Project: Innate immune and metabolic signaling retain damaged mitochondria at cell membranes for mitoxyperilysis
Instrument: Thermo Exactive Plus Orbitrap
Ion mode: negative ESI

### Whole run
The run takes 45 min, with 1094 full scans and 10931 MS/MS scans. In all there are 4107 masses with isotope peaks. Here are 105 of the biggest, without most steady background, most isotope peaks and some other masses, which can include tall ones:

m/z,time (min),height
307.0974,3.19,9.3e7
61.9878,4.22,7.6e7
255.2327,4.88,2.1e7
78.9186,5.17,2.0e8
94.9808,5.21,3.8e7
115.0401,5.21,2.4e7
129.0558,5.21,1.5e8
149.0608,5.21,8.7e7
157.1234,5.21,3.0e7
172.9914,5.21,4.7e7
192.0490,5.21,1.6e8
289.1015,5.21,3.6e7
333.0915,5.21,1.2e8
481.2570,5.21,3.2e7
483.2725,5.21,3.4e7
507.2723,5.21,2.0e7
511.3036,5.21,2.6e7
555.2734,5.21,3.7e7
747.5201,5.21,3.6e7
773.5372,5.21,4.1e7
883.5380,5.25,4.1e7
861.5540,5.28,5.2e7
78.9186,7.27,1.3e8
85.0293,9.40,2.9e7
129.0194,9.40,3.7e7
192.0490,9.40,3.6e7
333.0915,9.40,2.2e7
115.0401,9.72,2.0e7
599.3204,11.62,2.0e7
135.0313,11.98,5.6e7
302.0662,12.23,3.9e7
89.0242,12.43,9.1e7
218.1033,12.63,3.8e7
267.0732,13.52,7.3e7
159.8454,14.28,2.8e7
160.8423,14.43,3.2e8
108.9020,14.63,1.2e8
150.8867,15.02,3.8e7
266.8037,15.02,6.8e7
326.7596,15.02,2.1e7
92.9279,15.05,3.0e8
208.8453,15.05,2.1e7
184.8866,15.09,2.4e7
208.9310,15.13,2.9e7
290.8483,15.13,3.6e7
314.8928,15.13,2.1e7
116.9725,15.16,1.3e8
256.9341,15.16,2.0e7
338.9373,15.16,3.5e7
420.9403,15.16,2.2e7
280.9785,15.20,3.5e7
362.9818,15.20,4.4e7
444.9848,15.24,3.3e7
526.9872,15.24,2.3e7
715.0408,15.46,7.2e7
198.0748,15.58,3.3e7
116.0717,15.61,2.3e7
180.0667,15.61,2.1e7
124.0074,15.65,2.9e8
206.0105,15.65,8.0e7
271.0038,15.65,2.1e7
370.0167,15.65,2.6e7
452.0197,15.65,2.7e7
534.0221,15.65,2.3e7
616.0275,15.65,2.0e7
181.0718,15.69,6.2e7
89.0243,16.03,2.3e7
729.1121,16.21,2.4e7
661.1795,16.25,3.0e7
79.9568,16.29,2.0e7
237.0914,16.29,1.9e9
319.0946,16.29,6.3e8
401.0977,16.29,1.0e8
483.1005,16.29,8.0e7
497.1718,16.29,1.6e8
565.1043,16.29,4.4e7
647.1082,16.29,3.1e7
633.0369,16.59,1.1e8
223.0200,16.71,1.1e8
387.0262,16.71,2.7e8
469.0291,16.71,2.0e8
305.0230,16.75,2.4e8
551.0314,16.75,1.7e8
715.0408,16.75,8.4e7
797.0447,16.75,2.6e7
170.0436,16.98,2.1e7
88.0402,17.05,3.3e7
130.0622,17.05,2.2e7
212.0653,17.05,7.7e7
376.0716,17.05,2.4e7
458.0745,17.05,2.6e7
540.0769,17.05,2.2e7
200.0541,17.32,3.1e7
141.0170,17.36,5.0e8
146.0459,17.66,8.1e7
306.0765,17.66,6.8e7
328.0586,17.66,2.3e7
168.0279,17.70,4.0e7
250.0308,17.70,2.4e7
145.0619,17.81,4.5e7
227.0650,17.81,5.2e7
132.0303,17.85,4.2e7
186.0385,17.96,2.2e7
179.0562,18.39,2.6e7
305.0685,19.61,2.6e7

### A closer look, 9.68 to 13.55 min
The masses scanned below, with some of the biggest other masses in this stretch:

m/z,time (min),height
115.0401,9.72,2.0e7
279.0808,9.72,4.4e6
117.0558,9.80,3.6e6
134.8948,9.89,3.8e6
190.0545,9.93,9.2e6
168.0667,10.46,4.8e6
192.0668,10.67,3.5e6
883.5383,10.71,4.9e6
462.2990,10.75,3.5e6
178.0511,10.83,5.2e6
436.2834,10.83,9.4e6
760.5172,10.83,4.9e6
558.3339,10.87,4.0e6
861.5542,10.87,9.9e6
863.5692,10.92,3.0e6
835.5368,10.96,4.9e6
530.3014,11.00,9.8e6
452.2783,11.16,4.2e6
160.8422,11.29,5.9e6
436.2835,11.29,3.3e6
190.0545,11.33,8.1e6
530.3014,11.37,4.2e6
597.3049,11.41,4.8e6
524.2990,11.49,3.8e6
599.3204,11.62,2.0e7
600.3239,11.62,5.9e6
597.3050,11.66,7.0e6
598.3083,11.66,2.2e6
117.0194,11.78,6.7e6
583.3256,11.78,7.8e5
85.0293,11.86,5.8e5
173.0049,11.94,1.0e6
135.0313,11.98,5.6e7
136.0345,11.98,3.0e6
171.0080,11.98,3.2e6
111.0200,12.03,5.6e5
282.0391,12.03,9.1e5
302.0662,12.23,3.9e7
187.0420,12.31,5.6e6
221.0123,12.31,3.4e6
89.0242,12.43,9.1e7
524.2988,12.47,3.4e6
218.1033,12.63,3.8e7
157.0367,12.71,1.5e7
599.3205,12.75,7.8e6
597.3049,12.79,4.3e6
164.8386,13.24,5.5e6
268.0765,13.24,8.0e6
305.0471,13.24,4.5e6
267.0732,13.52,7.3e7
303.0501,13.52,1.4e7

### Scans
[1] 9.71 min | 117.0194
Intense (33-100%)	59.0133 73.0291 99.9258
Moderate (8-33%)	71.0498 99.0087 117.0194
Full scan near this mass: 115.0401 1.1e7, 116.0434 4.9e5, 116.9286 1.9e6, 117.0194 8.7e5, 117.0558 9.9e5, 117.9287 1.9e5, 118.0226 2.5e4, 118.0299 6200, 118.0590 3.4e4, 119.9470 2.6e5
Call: Composition C4H5O4-; not identified further.
Fragment ions: 59.0133 C2H3O2- loss of C2H2O2; 73.0291 C3H5O2- loss of CO2; 99.0087 C4H3O3- loss of H2O; 117.0194 C4H5O4- precursor

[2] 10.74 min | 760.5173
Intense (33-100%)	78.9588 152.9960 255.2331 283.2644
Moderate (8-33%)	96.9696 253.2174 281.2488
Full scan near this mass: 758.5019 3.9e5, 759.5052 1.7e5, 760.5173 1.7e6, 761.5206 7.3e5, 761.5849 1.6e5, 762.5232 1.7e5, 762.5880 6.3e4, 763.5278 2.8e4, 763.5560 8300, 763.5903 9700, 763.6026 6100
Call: C40H75NO10P-; most likely C40H76NO10P as [M-H]-. No structure assigned. Likely class: Glycerophospholipids.
Fragment ions: 78.9588 O3P-; 96.9696 H2O4P-; 152.9960 C3H6O5P-; 253.2174 C16H29O2-; 255.2331 C16H31O2-; 281.2488 C18H33O2-; 283.2644 C18H35O2-

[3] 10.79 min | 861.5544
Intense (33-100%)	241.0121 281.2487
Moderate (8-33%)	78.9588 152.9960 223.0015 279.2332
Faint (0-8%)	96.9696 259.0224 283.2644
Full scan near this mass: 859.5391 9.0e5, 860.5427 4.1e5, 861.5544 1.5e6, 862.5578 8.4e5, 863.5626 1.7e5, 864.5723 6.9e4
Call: C45H82O13P-; most likely C45H83O13P as [M-H]-. No structure assigned. Likely class: Glycerophospholipids.
Fragment ions: 78.9588 O3P-; 96.9696 H2O4P-; 152.9960 C3H6O5P-; 223.0015 C6H8O7P-; 241.0121 C6H10O8P-; 259.0224 C6H12O9P-; 279.2332 C18H31O2-; 281.2487 C18H33O2-; 283.2644 C18H35O2-

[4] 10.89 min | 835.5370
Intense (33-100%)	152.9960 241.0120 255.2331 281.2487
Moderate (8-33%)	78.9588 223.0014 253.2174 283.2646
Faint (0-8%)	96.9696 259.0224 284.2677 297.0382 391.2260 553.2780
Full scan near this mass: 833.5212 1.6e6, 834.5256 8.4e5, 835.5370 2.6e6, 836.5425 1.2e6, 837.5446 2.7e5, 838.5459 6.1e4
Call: Fragments are those of a phosphatidylinositol. Mass fits PI 16:0_18:1, C43H81O13P, as [M-H]-.
Fragment ions: 78.9588 O3P-; 96.9696 H2O4P-; 152.9960 C3H6O5P-; 223.0014 C6H8O7P-; 241.0120 C6H10O8P-; 253.2174 C16H29O2-; 255.2331 C16H31O2-; 259.0224 C6H12O9P-; 281.2487 C18H33O2-; 283.2646 C18H35O2-; 297.0382 C9H14O9P-; 391.2260 C19H36O6P-; 553.2780 C25H46O11P-

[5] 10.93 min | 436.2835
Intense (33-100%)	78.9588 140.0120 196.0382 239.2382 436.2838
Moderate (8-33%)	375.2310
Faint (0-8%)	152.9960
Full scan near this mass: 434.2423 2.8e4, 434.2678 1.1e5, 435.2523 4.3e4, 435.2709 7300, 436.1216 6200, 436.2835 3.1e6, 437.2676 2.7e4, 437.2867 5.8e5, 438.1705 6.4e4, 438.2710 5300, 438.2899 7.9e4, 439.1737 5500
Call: Composition C21H43NO6P-; not identified further. Likely class: Glycerophospholipids.
Fragment ions: 78.9588 O3P-; 140.0120 C2H7NO4P-; 152.9960 C3H6O5P-; 196.0382 C5H11NO5P-; 239.2382 C16H31O-; 375.2310 C19H36O5P- loss of C2H7NO; 436.2838 C21H43NO6P- precursor

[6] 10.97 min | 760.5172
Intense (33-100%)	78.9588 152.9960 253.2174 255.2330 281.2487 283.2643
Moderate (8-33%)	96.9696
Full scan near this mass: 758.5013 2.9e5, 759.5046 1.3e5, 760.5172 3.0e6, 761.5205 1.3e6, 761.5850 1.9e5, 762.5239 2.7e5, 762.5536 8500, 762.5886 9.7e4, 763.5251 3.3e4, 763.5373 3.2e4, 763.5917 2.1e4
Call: C40H75NO10P-; most likely C40H76NO10P as [M-H]-. No structure assigned. Likely class: Glycerophospholipids.
Fragment ions: 78.9588 O3P-; 96.9696 H2O4P-; 152.9960 C3H6O5P-; 253.2174 C16H29O2-; 255.2330 C16H31O2-; 281.2487 C18H33O2-; 283.2643 C18H35O2-

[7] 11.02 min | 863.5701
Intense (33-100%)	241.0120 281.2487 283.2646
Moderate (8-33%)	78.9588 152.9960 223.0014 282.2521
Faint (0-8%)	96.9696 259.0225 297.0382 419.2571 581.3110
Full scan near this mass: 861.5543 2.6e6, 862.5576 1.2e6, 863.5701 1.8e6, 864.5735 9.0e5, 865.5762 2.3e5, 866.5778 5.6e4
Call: C45H84O13P-; most likely C45H85O13P as [M-H]-. No structure assigned. Likely class: Glycerophospholipids.
Fragment ions: 78.9588 O3P-; 96.9696 H2O4P-; 152.9960 C3H6O5P-; 223.0014 C6H8O7P-; 241.0120 C6H10O8P-; 259.0225 C6H12O9P-; 281.2487 C18H33O2-; 283.2646 C18H35O2-; 297.0382 C9H14O9P-; 419.2571 C21H40O6P-; 581.3110 C27H50O11P-

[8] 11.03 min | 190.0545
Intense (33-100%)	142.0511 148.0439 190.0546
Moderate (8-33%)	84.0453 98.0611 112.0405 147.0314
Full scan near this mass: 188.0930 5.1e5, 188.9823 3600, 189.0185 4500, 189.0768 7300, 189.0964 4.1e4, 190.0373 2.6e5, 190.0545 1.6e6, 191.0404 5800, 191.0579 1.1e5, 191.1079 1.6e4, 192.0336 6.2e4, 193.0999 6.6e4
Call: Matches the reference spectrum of N-acetyl-dl-methionine. Formula C7H13NO3S, ion [M-H]-, structure CSCCC(N=C(C)O)C(=O)O.
Fragment ions: 84.0453 C4H6NO-; 98.0611 C5H8NO- loss of C2H4O2S; 112.0405 C5H6NO2- loss of C2H6OS; 142.0511 C6H8NO3- loss of CH4S; 148.0439 C5H10NO2S- loss of C2H2O; 190.0546 C7H12NO3S- precursor

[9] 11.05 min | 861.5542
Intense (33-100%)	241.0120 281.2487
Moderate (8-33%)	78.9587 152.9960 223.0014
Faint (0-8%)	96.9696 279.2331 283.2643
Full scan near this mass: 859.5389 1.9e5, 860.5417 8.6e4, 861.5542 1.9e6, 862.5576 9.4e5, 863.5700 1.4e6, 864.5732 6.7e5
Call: C45H82O13P-; most likely C45H83O13P as [M-H]-. No structure assigned.
Fragment ions: 78.9587 O3P-; 96.9696 H2O4P-; 152.9960 C3H6O5P-; 223.0014 C6H8O7P-; 241.0120 C6H10O8P-; 279.2331 C18H31O2-; 281.2487 C18H33O2-; 283.2643 C18H35O2-

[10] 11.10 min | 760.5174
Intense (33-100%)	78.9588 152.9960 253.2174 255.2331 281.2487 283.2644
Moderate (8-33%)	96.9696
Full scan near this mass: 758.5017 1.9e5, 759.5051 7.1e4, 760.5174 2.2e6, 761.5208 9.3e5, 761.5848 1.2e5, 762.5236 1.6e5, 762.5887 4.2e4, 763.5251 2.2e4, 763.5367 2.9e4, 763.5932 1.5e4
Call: C40H75NO10P-; most likely C40H76NO10P as [M-H]-. No structure assigned. Likely class: Glycerophospholipids.
Fragment ions: 78.9588 O3P-; 96.9696 H2O4P-; 152.9960 C3H6O5P-; 253.2174 C16H29O2-; 255.2331 C16H31O2-; 281.2487 C18H33O2-; 283.2644 C18H35O2-

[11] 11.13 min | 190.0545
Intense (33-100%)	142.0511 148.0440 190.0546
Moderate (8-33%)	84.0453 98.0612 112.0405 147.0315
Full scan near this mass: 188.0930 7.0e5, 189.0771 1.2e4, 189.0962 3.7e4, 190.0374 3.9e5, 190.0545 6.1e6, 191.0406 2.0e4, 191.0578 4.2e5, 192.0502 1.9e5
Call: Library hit: N-acetyl-dl-methionine; C7H13NO3S; [M-H]-; C(CCSC)(N=C(C)O)C(=O)O. (Organic acids and derivatives > Carboxylic acids and derivatives).
Fragment ions: 84.0453 C4H6NO-; 98.0612 C5H8NO- loss of C2H4O2S; 112.0405 C5H6NO2- loss of C2H6OS; 142.0511 C6H8NO3- loss of CH4S; 148.0440 C5H10NO2S- loss of C2H2O; 190.0546 C7H12NO3S- precursor

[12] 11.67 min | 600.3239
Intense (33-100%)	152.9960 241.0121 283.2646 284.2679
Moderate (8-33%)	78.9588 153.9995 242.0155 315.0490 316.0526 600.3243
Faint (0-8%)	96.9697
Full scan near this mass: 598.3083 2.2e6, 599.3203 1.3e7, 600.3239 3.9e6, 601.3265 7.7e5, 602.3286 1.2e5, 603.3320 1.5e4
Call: Composition C27H52O12P-; not identified further. Likely class: Glycerophospholipids. The selected precursor is its M+1 isotope peak.

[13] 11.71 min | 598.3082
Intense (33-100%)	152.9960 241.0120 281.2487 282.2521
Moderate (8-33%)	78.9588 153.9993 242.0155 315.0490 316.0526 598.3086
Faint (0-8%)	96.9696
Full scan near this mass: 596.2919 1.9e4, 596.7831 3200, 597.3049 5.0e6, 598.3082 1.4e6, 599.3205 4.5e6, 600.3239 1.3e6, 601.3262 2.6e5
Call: Composition C27H50O12P-; not identified further. Likely class: Glycerophospholipids. The selected precursor is its M+1 isotope peak.

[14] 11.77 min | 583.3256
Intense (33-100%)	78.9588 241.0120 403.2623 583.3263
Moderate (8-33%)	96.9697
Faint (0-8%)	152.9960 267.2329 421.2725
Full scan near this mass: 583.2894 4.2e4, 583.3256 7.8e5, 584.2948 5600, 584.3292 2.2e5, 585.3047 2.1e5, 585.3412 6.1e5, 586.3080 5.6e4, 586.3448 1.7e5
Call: C27H52O11P-; most likely C27H53O11P as [M-H]-. No structure assigned. Likely class: Glycerophospholipids.
Fragment ions: 78.9588 O3P-; 96.9697 H2O4P-; 152.9960 C3H6O5P-; 241.0120 C6H10O8P-; 267.2329 C17H31O2-; 403.2623 C21H40O5P-; 421.2725 C21H42O6P-; 583.3263 C27H52O11P- precursor

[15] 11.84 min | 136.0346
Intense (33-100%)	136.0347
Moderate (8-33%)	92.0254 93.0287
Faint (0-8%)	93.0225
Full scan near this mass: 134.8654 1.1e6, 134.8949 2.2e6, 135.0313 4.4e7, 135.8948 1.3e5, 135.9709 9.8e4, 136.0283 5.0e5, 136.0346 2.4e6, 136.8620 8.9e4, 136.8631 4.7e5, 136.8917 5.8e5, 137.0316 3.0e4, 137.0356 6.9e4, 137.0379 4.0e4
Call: Composition C5H3N4O-; not identified further. The selected precursor is its M+1 isotope peak.

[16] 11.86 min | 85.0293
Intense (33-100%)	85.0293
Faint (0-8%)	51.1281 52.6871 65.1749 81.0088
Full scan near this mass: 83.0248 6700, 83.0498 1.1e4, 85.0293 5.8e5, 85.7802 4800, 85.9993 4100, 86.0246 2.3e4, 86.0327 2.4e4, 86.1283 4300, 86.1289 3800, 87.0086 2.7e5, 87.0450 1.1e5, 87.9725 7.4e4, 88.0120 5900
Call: Composition C4H5O2-; not identified further. May be an in-source fragment.

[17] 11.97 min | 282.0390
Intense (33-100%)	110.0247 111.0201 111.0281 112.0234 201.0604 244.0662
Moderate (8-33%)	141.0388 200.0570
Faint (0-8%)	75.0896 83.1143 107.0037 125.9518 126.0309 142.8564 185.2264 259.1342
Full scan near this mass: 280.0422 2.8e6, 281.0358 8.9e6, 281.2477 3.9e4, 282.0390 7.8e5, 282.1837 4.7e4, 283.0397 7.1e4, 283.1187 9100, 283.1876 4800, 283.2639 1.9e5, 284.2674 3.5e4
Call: By mass alone: 111.0201 C4H3N2O2-, 110.0247 C5H4NO2-.

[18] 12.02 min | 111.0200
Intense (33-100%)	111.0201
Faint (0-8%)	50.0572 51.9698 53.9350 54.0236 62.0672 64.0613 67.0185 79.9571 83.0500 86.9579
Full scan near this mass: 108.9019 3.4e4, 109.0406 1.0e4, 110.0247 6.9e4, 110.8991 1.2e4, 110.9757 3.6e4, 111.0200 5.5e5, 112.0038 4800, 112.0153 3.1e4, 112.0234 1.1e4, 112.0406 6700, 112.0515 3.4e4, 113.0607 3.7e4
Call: C4H3N2O2-; most likely C4H4N2O2 as [M-H]-. No structure assigned.

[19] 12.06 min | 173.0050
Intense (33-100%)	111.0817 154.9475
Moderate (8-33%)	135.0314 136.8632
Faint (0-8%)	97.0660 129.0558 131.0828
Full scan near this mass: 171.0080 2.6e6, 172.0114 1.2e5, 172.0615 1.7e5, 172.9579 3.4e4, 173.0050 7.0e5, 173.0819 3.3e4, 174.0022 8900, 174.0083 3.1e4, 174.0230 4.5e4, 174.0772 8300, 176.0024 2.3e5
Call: Tentative composition C5H4ClN4O-. The selected precursor is its M+2 isotope peak.

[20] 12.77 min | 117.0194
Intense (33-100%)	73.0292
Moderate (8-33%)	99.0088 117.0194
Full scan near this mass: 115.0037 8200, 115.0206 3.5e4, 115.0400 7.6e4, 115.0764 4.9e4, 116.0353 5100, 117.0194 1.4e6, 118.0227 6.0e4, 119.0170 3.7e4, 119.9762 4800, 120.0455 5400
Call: C4H5O4-; most likely C4H6O4 as [M-H]-. No structure assigned.
Fragment ions: 73.0292 C3H5O2- loss of CO2; 99.0088 C4H3O3- loss of H2O; 117.0194 C4H5O4- precursor
Chance of each structure for C4H6O4 [M-H]-: Succinic acid, O=C(O)CCC(=O)O (0.36); none of these (0.64)

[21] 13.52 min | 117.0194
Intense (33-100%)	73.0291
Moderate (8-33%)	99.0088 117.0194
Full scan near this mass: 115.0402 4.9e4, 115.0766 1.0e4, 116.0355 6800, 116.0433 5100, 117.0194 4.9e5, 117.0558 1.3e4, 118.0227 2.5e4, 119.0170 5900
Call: Likely Succinic acid, O=C(O)CCC(=O)O (C4H6O4, [M-H]-).
Fragment ions: 73.0291 C3H5O2- loss of CO2; 99.0088 C4H3O3- loss of H2O; 117.0194 C4H5O4- precursor
Chance of each structure for C4H6O4 [M-H]-: Succinic acid, O=C(O)CCC(=O)O (0.78); none of these (0.22)

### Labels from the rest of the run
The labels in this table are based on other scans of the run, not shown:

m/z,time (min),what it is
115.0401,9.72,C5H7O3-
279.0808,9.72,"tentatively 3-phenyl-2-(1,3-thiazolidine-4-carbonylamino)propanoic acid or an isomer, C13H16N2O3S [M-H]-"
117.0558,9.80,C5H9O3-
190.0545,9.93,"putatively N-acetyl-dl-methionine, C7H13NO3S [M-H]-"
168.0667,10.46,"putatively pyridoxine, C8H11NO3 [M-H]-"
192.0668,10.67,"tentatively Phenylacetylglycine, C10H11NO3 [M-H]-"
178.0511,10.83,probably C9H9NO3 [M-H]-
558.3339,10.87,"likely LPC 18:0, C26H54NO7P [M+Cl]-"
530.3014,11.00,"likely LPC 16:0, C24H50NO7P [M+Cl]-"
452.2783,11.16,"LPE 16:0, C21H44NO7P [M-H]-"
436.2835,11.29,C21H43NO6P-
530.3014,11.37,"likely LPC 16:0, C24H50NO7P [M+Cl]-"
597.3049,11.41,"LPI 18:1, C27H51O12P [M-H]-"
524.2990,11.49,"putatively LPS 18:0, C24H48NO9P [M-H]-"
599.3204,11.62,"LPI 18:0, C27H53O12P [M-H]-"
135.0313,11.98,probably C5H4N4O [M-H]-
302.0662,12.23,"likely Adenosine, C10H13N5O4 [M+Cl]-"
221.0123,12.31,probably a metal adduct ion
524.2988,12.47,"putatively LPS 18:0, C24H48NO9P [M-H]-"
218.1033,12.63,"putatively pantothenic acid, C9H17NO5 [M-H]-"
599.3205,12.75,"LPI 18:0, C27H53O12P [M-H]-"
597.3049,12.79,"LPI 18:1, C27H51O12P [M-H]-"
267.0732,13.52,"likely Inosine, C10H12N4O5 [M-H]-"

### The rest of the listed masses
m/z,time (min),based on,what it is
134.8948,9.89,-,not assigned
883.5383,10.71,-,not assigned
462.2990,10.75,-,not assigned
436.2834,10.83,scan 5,C21H43NO6P-
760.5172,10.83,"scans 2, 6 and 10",probably C40H76NO10P [M-H]-
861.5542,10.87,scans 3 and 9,probably C45H83O13P [M-H]-
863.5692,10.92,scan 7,probably C45H85O13P [M-H]-
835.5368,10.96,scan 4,"PI 16:0_18:1, C43H81O13P [M-H]-"
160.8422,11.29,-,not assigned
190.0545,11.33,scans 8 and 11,"putatively N-acetyl-dl-methionine, C7H13NO3S [M-H]-"
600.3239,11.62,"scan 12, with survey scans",probably an isotope peak of 599.3204
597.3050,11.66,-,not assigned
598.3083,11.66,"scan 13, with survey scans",probably an isotope peak of 597.3050
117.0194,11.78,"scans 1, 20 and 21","likely Succinic acid, C4H6O4 [M-H]-"
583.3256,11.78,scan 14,probably C27H53O11P [M-H]-
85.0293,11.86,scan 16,probably C4H5O2-
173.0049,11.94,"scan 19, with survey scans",probably an isotope peak of 171.0080
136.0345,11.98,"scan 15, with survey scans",probably an isotope peak of 135.0313
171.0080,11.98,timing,probably [M+Cl]- of the molecule that gives 135.0313 (C5H4N4O)
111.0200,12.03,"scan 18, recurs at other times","probably C4H4N2O2 [M-H]- (perhaps background, or a peak's tail)"
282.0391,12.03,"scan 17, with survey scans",probably an isotope peak of 279.0388
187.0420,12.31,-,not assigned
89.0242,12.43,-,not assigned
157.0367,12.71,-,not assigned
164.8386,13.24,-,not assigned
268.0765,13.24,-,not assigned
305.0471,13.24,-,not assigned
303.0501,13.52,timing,probably [M+Cl]- of the molecule that gives 267.0732 (likely Inosine)

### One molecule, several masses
- At 11.98 min, 2 masses probably come from one molecule, C5H4N4O: 135.0313 [M-H]- and 171.0080 [M+Cl]-.
- At 13.52 min, 2 masses probably come from one molecule, likely Inosine (C10H12N4O5): 267.0732 [M-H]- and 303.0501 [M+Cl]-.